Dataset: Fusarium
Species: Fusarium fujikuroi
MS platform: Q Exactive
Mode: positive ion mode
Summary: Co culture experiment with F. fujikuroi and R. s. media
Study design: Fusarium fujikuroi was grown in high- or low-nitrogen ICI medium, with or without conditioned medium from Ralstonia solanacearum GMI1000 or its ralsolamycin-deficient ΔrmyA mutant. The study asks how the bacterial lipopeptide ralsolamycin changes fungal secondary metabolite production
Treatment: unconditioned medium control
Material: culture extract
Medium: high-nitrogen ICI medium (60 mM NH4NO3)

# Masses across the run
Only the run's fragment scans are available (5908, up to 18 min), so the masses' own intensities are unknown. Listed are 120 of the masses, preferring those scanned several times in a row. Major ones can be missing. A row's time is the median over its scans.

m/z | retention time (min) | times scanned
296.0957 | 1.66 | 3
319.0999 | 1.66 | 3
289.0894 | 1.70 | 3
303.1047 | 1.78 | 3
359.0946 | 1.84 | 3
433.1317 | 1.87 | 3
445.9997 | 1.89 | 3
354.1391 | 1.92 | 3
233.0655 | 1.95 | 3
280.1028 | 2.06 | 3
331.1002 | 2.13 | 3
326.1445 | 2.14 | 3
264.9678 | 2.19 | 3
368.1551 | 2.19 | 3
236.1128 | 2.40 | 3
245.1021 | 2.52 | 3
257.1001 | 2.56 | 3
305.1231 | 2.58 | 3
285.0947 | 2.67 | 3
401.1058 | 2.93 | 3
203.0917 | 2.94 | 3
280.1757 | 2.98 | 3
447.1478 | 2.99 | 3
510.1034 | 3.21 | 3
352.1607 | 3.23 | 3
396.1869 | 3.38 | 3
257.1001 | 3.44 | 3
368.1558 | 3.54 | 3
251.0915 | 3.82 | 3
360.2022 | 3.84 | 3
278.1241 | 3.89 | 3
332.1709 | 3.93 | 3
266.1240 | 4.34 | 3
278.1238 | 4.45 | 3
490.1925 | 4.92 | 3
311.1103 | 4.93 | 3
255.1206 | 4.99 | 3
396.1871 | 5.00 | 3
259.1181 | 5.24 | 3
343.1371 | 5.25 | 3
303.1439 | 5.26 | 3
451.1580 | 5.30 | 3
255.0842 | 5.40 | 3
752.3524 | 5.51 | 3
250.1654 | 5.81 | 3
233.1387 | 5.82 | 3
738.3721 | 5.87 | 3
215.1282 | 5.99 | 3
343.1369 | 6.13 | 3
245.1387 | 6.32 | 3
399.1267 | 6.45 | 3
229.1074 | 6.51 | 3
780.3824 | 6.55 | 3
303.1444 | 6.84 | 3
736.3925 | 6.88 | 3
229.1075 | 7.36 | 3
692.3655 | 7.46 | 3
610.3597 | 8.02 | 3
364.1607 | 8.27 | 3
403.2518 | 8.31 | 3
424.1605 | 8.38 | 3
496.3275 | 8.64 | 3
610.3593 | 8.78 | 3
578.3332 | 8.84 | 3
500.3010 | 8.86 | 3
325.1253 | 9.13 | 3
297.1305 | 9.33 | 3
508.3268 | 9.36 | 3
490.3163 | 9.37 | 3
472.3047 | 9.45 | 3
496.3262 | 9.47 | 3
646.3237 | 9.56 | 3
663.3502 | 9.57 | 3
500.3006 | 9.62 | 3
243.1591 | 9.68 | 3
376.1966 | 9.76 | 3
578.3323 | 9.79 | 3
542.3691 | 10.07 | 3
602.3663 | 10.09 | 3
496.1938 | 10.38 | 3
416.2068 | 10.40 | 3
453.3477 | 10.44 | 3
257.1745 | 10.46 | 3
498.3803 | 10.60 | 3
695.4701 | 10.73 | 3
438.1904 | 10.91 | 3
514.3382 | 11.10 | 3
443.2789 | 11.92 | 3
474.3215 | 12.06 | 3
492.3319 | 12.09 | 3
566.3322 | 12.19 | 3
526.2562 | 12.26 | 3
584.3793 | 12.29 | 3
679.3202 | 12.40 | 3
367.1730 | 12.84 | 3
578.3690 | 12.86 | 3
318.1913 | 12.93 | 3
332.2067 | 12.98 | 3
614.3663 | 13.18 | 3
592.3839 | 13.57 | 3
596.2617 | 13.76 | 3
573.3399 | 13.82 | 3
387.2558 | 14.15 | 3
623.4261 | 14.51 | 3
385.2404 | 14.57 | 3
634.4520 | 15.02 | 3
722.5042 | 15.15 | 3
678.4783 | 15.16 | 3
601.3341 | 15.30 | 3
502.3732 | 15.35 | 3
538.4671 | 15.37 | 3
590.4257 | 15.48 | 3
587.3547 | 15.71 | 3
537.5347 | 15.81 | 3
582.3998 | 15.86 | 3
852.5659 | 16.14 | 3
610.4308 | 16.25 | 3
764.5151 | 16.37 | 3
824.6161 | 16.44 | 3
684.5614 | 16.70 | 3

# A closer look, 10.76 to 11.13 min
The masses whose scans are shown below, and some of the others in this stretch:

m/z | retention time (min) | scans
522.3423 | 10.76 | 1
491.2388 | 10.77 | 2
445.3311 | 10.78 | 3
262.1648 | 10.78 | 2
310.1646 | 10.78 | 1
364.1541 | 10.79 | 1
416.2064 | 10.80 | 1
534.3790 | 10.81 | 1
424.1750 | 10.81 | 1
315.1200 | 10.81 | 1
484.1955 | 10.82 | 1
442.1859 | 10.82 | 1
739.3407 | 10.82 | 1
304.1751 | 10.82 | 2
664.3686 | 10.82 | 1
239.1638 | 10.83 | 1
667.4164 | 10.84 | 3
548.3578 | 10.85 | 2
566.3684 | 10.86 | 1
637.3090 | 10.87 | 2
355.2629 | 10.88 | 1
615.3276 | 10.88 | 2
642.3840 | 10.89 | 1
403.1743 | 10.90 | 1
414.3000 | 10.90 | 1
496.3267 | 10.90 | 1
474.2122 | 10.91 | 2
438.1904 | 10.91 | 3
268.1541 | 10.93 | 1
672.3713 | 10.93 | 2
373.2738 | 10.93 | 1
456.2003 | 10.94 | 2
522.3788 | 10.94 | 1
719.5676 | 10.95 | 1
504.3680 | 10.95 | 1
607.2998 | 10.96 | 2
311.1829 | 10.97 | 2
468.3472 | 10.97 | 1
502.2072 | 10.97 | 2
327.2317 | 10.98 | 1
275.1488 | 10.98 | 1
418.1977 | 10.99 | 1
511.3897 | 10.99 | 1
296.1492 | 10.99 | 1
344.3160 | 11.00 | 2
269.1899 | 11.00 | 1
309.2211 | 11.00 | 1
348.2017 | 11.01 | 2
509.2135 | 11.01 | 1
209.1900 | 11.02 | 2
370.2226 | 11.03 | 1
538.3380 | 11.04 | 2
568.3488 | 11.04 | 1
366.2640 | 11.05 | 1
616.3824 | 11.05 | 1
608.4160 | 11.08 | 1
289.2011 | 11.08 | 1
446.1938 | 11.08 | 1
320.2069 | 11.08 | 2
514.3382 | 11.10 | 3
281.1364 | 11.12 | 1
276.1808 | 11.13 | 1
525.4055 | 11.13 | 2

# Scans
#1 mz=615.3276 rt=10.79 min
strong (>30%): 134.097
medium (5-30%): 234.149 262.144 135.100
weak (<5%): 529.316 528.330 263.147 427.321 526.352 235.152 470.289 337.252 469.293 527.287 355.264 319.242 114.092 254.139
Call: Best ion formula, uncertain: C33H47N2O9+. Another ion of the same compound would help confirm this.
Fragment ions: m/z 134.097 C9H12N+; m/z 234.149 C14H20NO2+; m/z 262.144 C15H20NO3+

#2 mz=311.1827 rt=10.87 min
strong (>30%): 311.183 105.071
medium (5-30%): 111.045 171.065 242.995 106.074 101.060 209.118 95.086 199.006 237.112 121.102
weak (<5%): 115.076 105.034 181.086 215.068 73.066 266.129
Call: Ion C15H28NaO5+, likely [M+Na]+ of C15H28O5; structure open. Class: Fatty Acyls. Another ion of the same compound would help confirm this.
Fragment ions: m/z 73.066 C4H9O+; m/z 95.086 C7H11+; m/z 101.060 C5H9O2+; m/z 105.034 C7H5O+; m/z 105.071 C8H9+; m/z 111.045 C6H7O2+; m/z 115.076 C6H11O2+ (loss of C9H17NaO3); m/z 121.102 C9H13+; m/z 171.065 C8H11O4+; m/z 209.118 C12H17O3+; m/z 311.183 precursor

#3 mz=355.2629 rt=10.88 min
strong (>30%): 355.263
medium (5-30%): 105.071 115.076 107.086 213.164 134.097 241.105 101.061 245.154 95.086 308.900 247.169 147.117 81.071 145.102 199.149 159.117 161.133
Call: Composition C24H35O2+; not identified further.
Fragment ions: m/z 81.071 C6H9+; m/z 95.086 C7H11+; m/z 101.061 C5H9O2+; m/z 105.071 C8H9+; m/z 107.086 C8H11+; m/z 115.076 C6H11O2+; m/z 145.102 C11H13+; m/z 147.117 C11H15+; m/z 159.117 C12H15+ (loss of C12H20O2); m/z 161.133 C12H17+ (loss of C12H18O2); m/z 199.149 C15H19+ (loss of C9H16O2); m/z 213.164 C16H21+ (loss of C8H14O2); m/z 245.154 C16H21O2+ (loss of C8H14); m/z 247.169 C16H23O2+ (loss of C8H12); m/z 355.263 precursor

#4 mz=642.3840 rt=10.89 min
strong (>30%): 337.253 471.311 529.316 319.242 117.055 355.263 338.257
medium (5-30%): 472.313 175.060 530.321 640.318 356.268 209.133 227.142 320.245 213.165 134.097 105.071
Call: Best ion formula, uncertain: C33H56NO11+.
Fragment ions: m/z 105.071 C8H9+; m/z 117.055 C5H9O3+; m/z 134.097 C9H12N+; m/z 175.060 C7H11O5+; m/z 209.133 C16H17+; m/z 213.165 C16H21+; m/z 319.242 C24H31+; m/z 337.253 C24H33O+; m/z 355.263 C24H35O2+; m/z 529.316 C31H45O7+

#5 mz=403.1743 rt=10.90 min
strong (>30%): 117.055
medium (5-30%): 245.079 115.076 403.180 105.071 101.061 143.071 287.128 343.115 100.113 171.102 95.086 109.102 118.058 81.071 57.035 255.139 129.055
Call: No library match. Formula: undetermined. By mass alone: 129.055 C6H9O3+, 117.055 C5H9O3+, 115.076 C6H11O2+, 109.102 C8H13+, 105.071 C8H9+, 101.061 C5H9O2+, 100.113 C6H14N+, 95.086 C7H11+, 81.071 C6H9+.

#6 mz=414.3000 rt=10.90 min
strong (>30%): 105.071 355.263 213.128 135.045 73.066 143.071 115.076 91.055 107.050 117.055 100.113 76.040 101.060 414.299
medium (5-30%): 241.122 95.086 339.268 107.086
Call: Composition C26H40NO3+; not identified further. May be an in-source fragment.
Fragment ions: m/z 73.066 C4H9O+; m/z 76.040 C2H6NO2+; m/z 91.055 C7H7+; m/z 95.086 C7H11+; m/z 100.113 C6H14N+; m/z 101.060 C5H9O2+; m/z 105.071 C8H9+; m/z 107.050 C7H7O+; m/z 107.086 C8H11+; m/z 115.076 C6H11O2+; m/z 117.055 C5H9O3+; m/z 135.045 C8H7O2+; m/z 213.128 C15H17O+; m/z 241.122 C16H17O2+ (loss of C10H23NO); m/z 339.268 C24H35O+ (loss of C2H5NO2); m/z 355.263 C24H35O2+ (loss of C2H5NO); m/z 414.299 precursor

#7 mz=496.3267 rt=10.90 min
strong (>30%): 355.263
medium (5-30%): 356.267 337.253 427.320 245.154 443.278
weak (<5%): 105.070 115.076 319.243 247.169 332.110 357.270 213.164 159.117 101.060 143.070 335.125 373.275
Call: [M+NH4]+ of C27H42O7; a weak lead is CC(=O)C(=O)OC1CCC2(C)C(C1)CC(O)C1C2CC(O)C2(C)C(C(C)CCC(=O)O)CCC12 or something close to it.
Fragment ions: m/z 105.070 C8H9+; m/z 115.076 C6H11O2+; m/z 245.154 C16H21O2+; m/z 319.243 C24H31+; m/z 337.253 C24H33O+; m/z 355.263 C24H35O2+; m/z 443.278 C27H39O5+ (loss of 2 H2O + NH3)
Possible structures for C27H42O7 [M+NH4]+ (probability): 0.36 CC(=O)C(=O)OC1CCC2(C)C(C1)CC(O)C1C2CC(O)C2(C)C(C(C)CCC(=O)O)CCC12; 0.03 COC(=O)CCC(C)C1CCC2C3C(OC=O)CC4CC(O)CCC4(C)C3CC(OC=O)C12C; 0.61 none of these

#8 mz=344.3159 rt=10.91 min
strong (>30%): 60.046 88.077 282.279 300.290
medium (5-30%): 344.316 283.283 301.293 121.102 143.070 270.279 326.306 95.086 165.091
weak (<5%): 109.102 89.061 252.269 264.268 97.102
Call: Composition C20H42NO3+; not identified further.
Fragment ions: m/z 60.046 C2H6NO+; m/z 88.077 C4H10NO+; m/z 95.086 C7H11+; m/z 97.102 C7H13+; m/z 109.102 C8H13+; m/z 121.102 C9H13+; m/z 252.269 C17H34N+ (loss of C3H8O3); m/z 264.268 C18H34N+; m/z 270.279 C17H36NO+ (loss of C3H6O2); m/z 282.279 C18H36NO+ (loss of C2H6O2); m/z 300.290 C18H38NO2+ (loss of C2H4O); m/z 326.306 C20H40NO2+ (loss of H2O); m/z 344.316 precursor

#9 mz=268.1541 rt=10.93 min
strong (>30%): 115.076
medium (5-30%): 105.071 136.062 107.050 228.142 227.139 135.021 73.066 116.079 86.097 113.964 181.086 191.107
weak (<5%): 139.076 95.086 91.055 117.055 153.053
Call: Best ion formula, uncertain: C14H22NO4+.
Fragment ions: m/z 73.066 C4H9O+ (loss of C10H13NO3); m/z 86.097 C5H12N+ (loss of C9H10O4); m/z 91.055 C7H7+ (loss of C7H15NO4); m/z 95.086 C7H11+ (loss of C7H11NO4); m/z 105.071 C8H9+ (loss of C6H13NO4); m/z 107.050 C7H7O+ (loss of C7H15NO3); m/z 115.076 C6H11O2+ (loss of C8H11NO2); m/z 117.055 C5H9O3+ (loss of C9H13NO); m/z 139.076 C8H11O2+ (loss of C6H11NO2); m/z 181.086 C10H13O3+ (loss of C4H9NO); m/z 191.107 C12H15O2+ (loss of C2H7NO2)

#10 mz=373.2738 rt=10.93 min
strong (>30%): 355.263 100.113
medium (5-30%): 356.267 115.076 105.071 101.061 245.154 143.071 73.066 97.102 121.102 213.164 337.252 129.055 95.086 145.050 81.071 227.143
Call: [M+H-2H2O]+ of C24H40O5: cholic acid, CC(CCC(=O)O)C1CCC2C3C(O)CC4CC(O)CCC4(C)C3CC(O)C12C, or an isomer much like it.
Fragment ions: m/z 73.066 C4H9O+; m/z 81.071 C6H9+; m/z 95.086 C7H11+; m/z 97.102 C7H13+; m/z 101.061 C5H9O2+; m/z 105.071 C8H9+; m/z 115.076 C6H11O2+; m/z 121.102 C9H13+; m/z 129.055 C6H9O3+; m/z 213.164 C16H21+ (loss of C8H16O3); m/z 227.143 C16H19O+ (loss of C8H18O2); m/z 245.154 C16H21O2+ (loss of C8H16O); m/z 337.252 C24H33O+ (loss of 2 H2O); m/z 355.263 C24H35O2+ (loss of H2O)
Possible structures for C24H40O5 [M+H-2H2O]+ (probability): 0.45 cholic acid, CC(CCC(=O)O)C1CCC2C3C(O)CC4CC(O)CCC4(C)C3CC(O)C12C; 0.08 CC(CCC(=O)O)C1C(O)CC2C3C(O)CC4CCCCC4(C)C3CC(O)C21C; 0.04 3alpha,12alpha,15alpha-Trihydroxy-5beta-cholan-24-oic Acid, CC(CCC(=O)O)C1CC(O)C2C3CCC4CC(O)CCC4(C)C3CC(O)C12C; 0.03 6a,12a-Dihydroxylithocholic acid, CC(CCC(=O)O)C1CCC2C3CC(O)C4CC(O)CCC4(C)C3CC(O)C12C; 0.40 none of these

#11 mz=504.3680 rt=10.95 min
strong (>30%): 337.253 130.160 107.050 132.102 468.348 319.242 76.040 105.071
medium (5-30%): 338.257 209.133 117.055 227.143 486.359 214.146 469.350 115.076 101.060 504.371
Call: Best ion formula, uncertain: C30H50NO5+. A better scan would help confirm this.
Fragment ions: m/z 76.040 C2H6NO2+; m/z 101.060 C5H9O2+; m/z 105.071 C8H9+; m/z 107.050 C7H7O+; m/z 115.076 C6H11O2+; m/z 117.055 C5H9O3+; m/z 130.160 C8H20N+; m/z 132.102 C6H14NO2+; m/z 209.133 C16H17+; m/z 214.146 C11H20NO3+; m/z 227.143 C16H19O+; m/z 468.348 C30H46NO3+ (loss of 2 H2O); m/z 486.359 C30H48NO4+ (loss of H2O); m/z 504.371 precursor

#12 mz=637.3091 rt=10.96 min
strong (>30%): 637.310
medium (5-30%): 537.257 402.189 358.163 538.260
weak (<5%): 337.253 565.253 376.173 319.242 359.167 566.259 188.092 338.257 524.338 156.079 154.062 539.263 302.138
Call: Ion C33H46N2NaO9+, likely [M+Na]+ of C33H46N2O9; structure open.
Fragment ions: m/z 154.062 C9H9NNa+; m/z 156.079 C9H11NNa+; m/z 188.092 C8H14NO4+; m/z 302.138 C15H21NNaO4+; m/z 358.163 C18H25NNaO5+; m/z 376.173 C18H27NNaO6+; m/z 402.189 C20H29NNaO6+; m/z 524.338 C32H46NO5+ (loss of CNNaO4); m/z 537.257 C28H38N2NaO7+ (loss of C5H8O2); m/z 565.253 C29H38N2NaO8+ (loss of C4H8O); m/z 637.310 precursor

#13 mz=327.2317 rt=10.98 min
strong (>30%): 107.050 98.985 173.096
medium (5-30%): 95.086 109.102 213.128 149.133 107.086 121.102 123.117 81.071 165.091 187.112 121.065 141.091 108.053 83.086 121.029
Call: Ion C22H31O2+, likely [M+H]+ of C22H30O2; structure open.
Fragment ions: m/z 81.071 C6H9+; m/z 83.086 C6H11+; m/z 95.086 C7H11+; m/z 107.050 C7H7O+; m/z 107.086 C8H11+; m/z 109.102 C8H13+; m/z 121.029 C7H5O2+; m/z 121.065 C8H9O+; m/z 121.102 C9H13+; m/z 123.117 C9H15+; m/z 141.091 C8H13O2+ (loss of C14H18); m/z 149.133 C11H17+ (loss of C11H14O2); m/z 165.091 C10H13O2+ (loss of C12H18); m/z 173.096 C12H13O+ (loss of C10H18O); m/z 187.112 C13H15O+ (loss of C9H16O); m/z 213.128 C15H17O+ (loss of C7H14O)

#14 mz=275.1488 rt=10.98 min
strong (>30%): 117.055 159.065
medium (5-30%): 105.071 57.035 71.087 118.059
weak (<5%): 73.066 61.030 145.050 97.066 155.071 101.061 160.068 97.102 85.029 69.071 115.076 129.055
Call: Ion C13H23O6+, likely [M+H]+ of C13H22O6; structure open.
Fragment ions: m/z 57.035 C3H5O+; m/z 61.030 C2H5O2+; m/z 71.087 C5H11+; m/z 73.066 C4H9O+; m/z 105.071 C8H9+; m/z 117.055 C5H9O3+ (loss of C8H14O3); m/z 145.050 C6H9O4+ (loss of C7H14O2); m/z 159.065 C7H11O4+ (loss of C6H12O2)

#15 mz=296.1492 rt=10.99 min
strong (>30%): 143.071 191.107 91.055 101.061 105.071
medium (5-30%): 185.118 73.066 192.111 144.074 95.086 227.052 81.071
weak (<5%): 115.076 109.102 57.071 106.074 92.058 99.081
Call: Ion C15H22NO5+, likely [M+NH4]+ of C15H18O5; structure open.
Fragment ions: m/z 57.071 C4H9+; m/z 73.066 C4H9O+; m/z 81.071 C6H9+; m/z 91.055 C7H7+; m/z 95.086 C7H11+; m/z 99.081 C6H11O+ (loss of C9H11NO4); m/z 101.061 C5H9O2+ (loss of C10H13NO3); m/z 105.071 C8H9+ (loss of C7H13NO5); m/z 109.102 C8H13+ (loss of C7H9NO5); m/z 115.076 C6H11O2+ (loss of C9H11NO3); m/z 185.118 C10H17O3+ (loss of C5H5NO2); m/z 191.107 C12H15O2+ (loss of C3H7NO3)

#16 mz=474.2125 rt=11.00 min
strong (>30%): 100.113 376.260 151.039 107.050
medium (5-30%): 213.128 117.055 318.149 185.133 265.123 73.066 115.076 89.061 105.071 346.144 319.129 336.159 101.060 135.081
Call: Best ion formula, uncertain: C25H32NO8+. Another ion of the same compound would help confirm this.
Fragment ions: m/z 73.066 C4H9O+; m/z 89.061 C4H9O2+; m/z 100.113 C6H14N+; m/z 101.060 C5H9O2+; m/z 105.071 C8H9+; m/z 107.050 C7H7O+; m/z 115.076 C6H11O2+; m/z 117.055 C5H9O3+; m/z 135.081 C9H11O+; m/z 151.039 C8H7O3+; m/z 185.133 C14H17+; m/z 213.128 C15H17O+; m/z 265.123 C18H17O2+; m/z 318.149 C18H22O5+•; m/z 346.144 C22H20NO3+

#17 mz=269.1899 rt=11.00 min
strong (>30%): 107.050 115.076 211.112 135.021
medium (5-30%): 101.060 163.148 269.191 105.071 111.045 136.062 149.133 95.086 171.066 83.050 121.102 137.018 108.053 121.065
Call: Composition C19H25O+; not identified further.
Fragment ions: m/z 83.050 C5H7O+ (loss of C14H18); m/z 95.086 C7H11+ (loss of C12H14O); m/z 105.071 C8H9+ (loss of C11H16O); m/z 107.050 C7H7O+ (loss of C12H18); m/z 121.065 C8H9O+ (loss of C11H16); m/z 121.102 C9H13+ (loss of C10H12O); m/z 149.133 C11H17+ (loss of C8H8O); m/z 163.148 C12H19+ (loss of C7H6O); m/z 211.112 C15H15O+ (loss of C4H10); m/z 269.191 precursor

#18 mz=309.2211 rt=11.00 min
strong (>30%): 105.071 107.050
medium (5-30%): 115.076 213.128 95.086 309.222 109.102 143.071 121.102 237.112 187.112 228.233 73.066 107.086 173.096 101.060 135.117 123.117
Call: Composition C22H29O+; not identified further.
Fragment ions: m/z 73.066 C4H9O+; m/z 95.086 C7H11+; m/z 105.071 C8H9+; m/z 107.050 C7H7O+; m/z 107.086 C8H11+; m/z 109.102 C8H13+; m/z 121.102 C9H13+ (loss of C13H16O); m/z 123.117 C9H15+ (loss of C13H14O); m/z 135.117 C10H15+ (loss of C12H14O); m/z 173.096 C12H13O+ (loss of C10H16); m/z 187.112 C13H15O+ (loss of C9H14); m/z 213.128 C15H17O+ (loss of C7H12); m/z 309.222 precursor

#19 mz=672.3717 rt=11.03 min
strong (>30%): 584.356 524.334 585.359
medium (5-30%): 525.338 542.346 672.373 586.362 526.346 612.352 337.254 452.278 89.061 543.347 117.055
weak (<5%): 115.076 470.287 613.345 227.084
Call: Ion C35H55NNaO10+, likely [M+Na]+ of C35H55NO10; structure open. Class: Steroids and steroid derivatives. Another ion of the same compound would help confirm this.
Fragment ions: m/z 115.076 C6H11O2+; m/z 117.055 C5H9O3+; m/z 337.254 C24H33O+; m/z 452.278 C26H39NNaO4+; m/z 542.346 C30H49NNaO6+ (loss of C5H6O4); m/z 584.356 C32H51NNaO7+ (loss of C3H4O3); m/z 612.352 C33H51NNaO8+ (loss of C2H4O2); m/z 672.373 precursor

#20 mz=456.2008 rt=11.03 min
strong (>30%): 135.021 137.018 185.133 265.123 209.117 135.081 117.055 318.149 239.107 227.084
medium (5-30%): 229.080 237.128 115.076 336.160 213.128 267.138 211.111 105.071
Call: Likely calcium adduct ion: CaC16H37N4O6Cl+.

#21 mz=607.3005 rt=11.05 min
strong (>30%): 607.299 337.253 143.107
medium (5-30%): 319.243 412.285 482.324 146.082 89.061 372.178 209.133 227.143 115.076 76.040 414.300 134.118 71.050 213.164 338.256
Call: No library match. Formula: undetermined. By mass alone: 146.082 C6H12NO3+, 134.118 C6H16NO2+, 115.076 C6H11O2+, 89.061 C4H9O2+, 76.040 C2H6NO2+, 71.050 C4H7O+.

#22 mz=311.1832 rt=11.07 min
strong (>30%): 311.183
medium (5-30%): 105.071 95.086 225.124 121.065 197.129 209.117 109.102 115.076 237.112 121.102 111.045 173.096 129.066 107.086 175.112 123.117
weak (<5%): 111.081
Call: Composition C15H28NaO5+; not identified further. Another ion of the same compound would help confirm this.
Fragment ions: m/z 95.086 C7H11+; m/z 105.071 C8H9+; m/z 107.086 C8H11+; m/z 109.102 C8H13+; m/z 111.045 C6H7O2+; m/z 111.081 C7H11O+; m/z 115.076 C6H11O2+ (loss of C9H17NaO3); m/z 121.065 C8H9O+; m/z 121.102 C9H13+; m/z 123.117 C9H15+ (loss of C6H13NaO5); m/z 173.096 C12H13O+; m/z 175.112 C12H15O+; m/z 209.117 C12H17O3+; m/z 311.183 precursor

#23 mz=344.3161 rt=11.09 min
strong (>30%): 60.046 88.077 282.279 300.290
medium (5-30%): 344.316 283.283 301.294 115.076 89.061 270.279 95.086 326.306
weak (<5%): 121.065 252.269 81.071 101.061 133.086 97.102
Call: Composition C20H42NO3+; not identified further.
Fragment ions: m/z 60.046 C2H6NO+; m/z 81.071 C6H9+; m/z 88.077 C4H10NO+; m/z 95.086 C7H11+; m/z 101.061 C5H9O2+; m/z 115.076 C6H11O2+; m/z 121.065 C8H9O+; m/z 252.269 C17H34N+ (loss of C3H8O3); m/z 270.279 C17H36NO+ (loss of C3H6O2); m/z 282.279 C18H36NO+ (loss of C2H6O2); m/z 300.290 C18H38NO2+ (loss of C2H4O); m/z 326.306 C20H40NO2+ (loss of H2O); m/z 344.316 precursor
Possible structures for C20H41NO3 [M+H]+ (probability): 0.39 4-(hydroxymethyl)-2-methyl-6-tetradecyl-1,3-oxazinan-5-ol, CCCCCCCCCCCCCCC1OC(C)NC(CO)C1O; 0.61 none of these

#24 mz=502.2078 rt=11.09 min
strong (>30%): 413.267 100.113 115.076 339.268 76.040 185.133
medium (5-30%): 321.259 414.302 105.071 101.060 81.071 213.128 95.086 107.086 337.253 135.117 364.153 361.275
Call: Ion C26H32NO9+, likely [M+H]+ of C26H31NO9; structure open.
Fragment ions: m/z 76.040 C2H6NO2+; m/z 81.071 C6H9+; m/z 95.086 C7H11+; m/z 100.113 C6H14N+; m/z 101.060 C5H9O2+; m/z 105.071 C8H9+; m/z 107.086 C8H11+; m/z 115.076 C6H11O2+; m/z 135.117 C10H15+; m/z 185.133 C14H17+; m/z 213.128 C15H17O+; m/z 364.153 C19H24O7+•

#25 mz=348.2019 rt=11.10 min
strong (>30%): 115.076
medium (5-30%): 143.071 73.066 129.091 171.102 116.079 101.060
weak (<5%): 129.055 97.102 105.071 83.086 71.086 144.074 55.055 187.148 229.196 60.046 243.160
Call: Ion C16H30NO7+, likely [M+NH4]+ of C16H26O7; structure open.
Fragment ions: m/z 73.066 C4H9O+; m/z 97.102 C7H13+; m/z 101.060 C5H9O2+; m/z 105.071 C8H9+; m/z 115.076 C6H11O2+; m/z 129.055 C6H9O3+; m/z 129.091 C7H13O2+; m/z 171.102 C9H15O3+ (loss of C7H15NO4)

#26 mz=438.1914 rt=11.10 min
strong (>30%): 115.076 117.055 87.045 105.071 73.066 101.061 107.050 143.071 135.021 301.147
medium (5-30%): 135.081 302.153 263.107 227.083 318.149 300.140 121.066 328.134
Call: Ion C25H28NO6+, likely [M+H]+ of C25H27NO6; structure open. A better scan would help confirm this.
Fragment ions: m/z 73.066 C4H9O+; m/z 87.045 C4H7O2+; m/z 101.061 C5H9O2+; m/z 105.071 C8H9+; m/z 107.050 C7H7O+; m/z 115.076 C6H11O2+; m/z 117.055 C5H9O3+; m/z 121.066 C8H9O+; m/z 135.081 C9H11O+; m/z 263.107 C18H15O2+ (loss of C7H13NO4); m/z 300.140 C21H18NO+ (loss of C4H10O5); m/z 301.147 C21H19NO+•; m/z 302.153 C21H20NO+ (loss of C4H8O5); m/z 318.149 C21H20NO2+ (loss of C4H8O4); m/z 328.134 C22H18NO2+

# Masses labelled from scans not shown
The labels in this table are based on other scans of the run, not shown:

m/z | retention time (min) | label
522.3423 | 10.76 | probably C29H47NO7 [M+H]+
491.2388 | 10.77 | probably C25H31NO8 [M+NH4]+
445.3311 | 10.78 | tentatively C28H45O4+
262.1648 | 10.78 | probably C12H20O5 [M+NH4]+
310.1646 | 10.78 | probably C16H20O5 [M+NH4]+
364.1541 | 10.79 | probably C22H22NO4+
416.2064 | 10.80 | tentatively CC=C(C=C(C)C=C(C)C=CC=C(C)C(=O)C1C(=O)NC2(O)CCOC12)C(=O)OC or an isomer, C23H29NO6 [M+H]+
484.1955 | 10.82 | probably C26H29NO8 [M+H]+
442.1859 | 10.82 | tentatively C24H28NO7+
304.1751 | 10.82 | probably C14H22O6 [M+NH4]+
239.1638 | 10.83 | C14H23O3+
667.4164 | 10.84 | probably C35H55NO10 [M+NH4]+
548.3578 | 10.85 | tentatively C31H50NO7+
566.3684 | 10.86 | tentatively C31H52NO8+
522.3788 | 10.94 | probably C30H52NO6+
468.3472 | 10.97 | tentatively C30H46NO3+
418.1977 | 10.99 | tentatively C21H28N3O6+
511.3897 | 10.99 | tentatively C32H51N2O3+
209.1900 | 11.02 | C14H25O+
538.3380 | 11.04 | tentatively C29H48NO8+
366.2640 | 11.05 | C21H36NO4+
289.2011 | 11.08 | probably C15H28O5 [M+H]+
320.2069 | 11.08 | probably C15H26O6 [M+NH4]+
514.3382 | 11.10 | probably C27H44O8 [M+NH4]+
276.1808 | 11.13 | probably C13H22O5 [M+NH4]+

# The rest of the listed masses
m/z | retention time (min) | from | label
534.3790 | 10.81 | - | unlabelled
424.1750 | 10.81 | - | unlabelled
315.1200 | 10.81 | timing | probably [M+Na]+ of the molecule that gives 310.1646 (C16H20O5)
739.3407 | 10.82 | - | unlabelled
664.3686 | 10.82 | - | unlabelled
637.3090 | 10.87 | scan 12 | probably C33H46N2O9 [M+Na]+
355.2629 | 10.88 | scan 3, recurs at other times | C24H35O2+ (perhaps background, or a peak's tail)
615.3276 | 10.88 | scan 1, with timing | probably [M+H]+ of the molecule that gives 637.3090 (C33H46N2O9)
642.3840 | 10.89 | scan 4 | tentatively C33H56NO11+
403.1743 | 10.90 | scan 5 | unlabelled
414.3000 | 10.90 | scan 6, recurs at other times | C26H40NO3+ (perhaps background, or a peak's tail)
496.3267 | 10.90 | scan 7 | tentatively CC(=O)C(=O)OC1CCC2(C)C(C1)CC(O)C1C2CC(O)C2(C)C(C(C)CCC(=O)O)CCC12 or an isomer, C27H42O7 [M+NH4]+
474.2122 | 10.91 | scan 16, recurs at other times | tentatively C25H32NO8+ (perhaps background, or a peak's tail)
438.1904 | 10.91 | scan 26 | probably C25H27NO6 [M+H]+
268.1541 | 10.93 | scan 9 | tentatively C14H22NO4+
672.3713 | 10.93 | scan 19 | probably C35H55NO10 [M+Na]+
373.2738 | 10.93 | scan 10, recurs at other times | cholic acid or an isomer, C24H40O5 [M+H-2H2O]+ (perhaps background, or a peak's tail)
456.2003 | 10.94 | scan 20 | probably a calcium adduct ion
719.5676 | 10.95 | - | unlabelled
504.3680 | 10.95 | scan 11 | tentatively C30H50NO5+
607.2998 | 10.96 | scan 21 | unlabelled
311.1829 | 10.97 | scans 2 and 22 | probably C15H28O5 [M+Na]+
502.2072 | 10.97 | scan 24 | probably C26H31NO9 [M+H]+
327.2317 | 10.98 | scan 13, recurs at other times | probably C22H30O2 [M+H]+ (perhaps background, or a peak's tail)
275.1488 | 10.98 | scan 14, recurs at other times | probably C13H22O6 [M+H]+ (perhaps background, or a peak's tail)
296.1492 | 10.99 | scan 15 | probably C15H18O5 [M+NH4]+
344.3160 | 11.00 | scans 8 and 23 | C20H42NO3+
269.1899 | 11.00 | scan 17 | C19H25O+
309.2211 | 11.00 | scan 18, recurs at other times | C22H29O+ (perhaps background, or a peak's tail)
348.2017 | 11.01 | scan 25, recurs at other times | probably C16H26O7 [M+NH4]+ (perhaps background, or a peak's tail)
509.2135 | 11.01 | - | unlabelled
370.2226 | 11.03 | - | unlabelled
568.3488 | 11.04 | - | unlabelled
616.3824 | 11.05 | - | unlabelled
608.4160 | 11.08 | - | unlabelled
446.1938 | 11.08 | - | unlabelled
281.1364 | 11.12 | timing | probably [M+Na]+ of the molecule that gives 276.1808 (C13H22O5)
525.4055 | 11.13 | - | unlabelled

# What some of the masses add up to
- At 10.78 min, 2 masses probably come from one molecule, C16H20O5: 310.1646 [M+NH4]+ and 315.1200 [M+Na]+.
- At 10.87 min, 2 masses probably come from one molecule, C33H46N2O9: 637.3090 [M+Na]+ and 615.3276 [M+H]+.
- At 11.13 min, 2 masses probably come from one molecule, C13H22O5: 276.1808 [M+NH4]+ and 281.1364 [M+Na]+.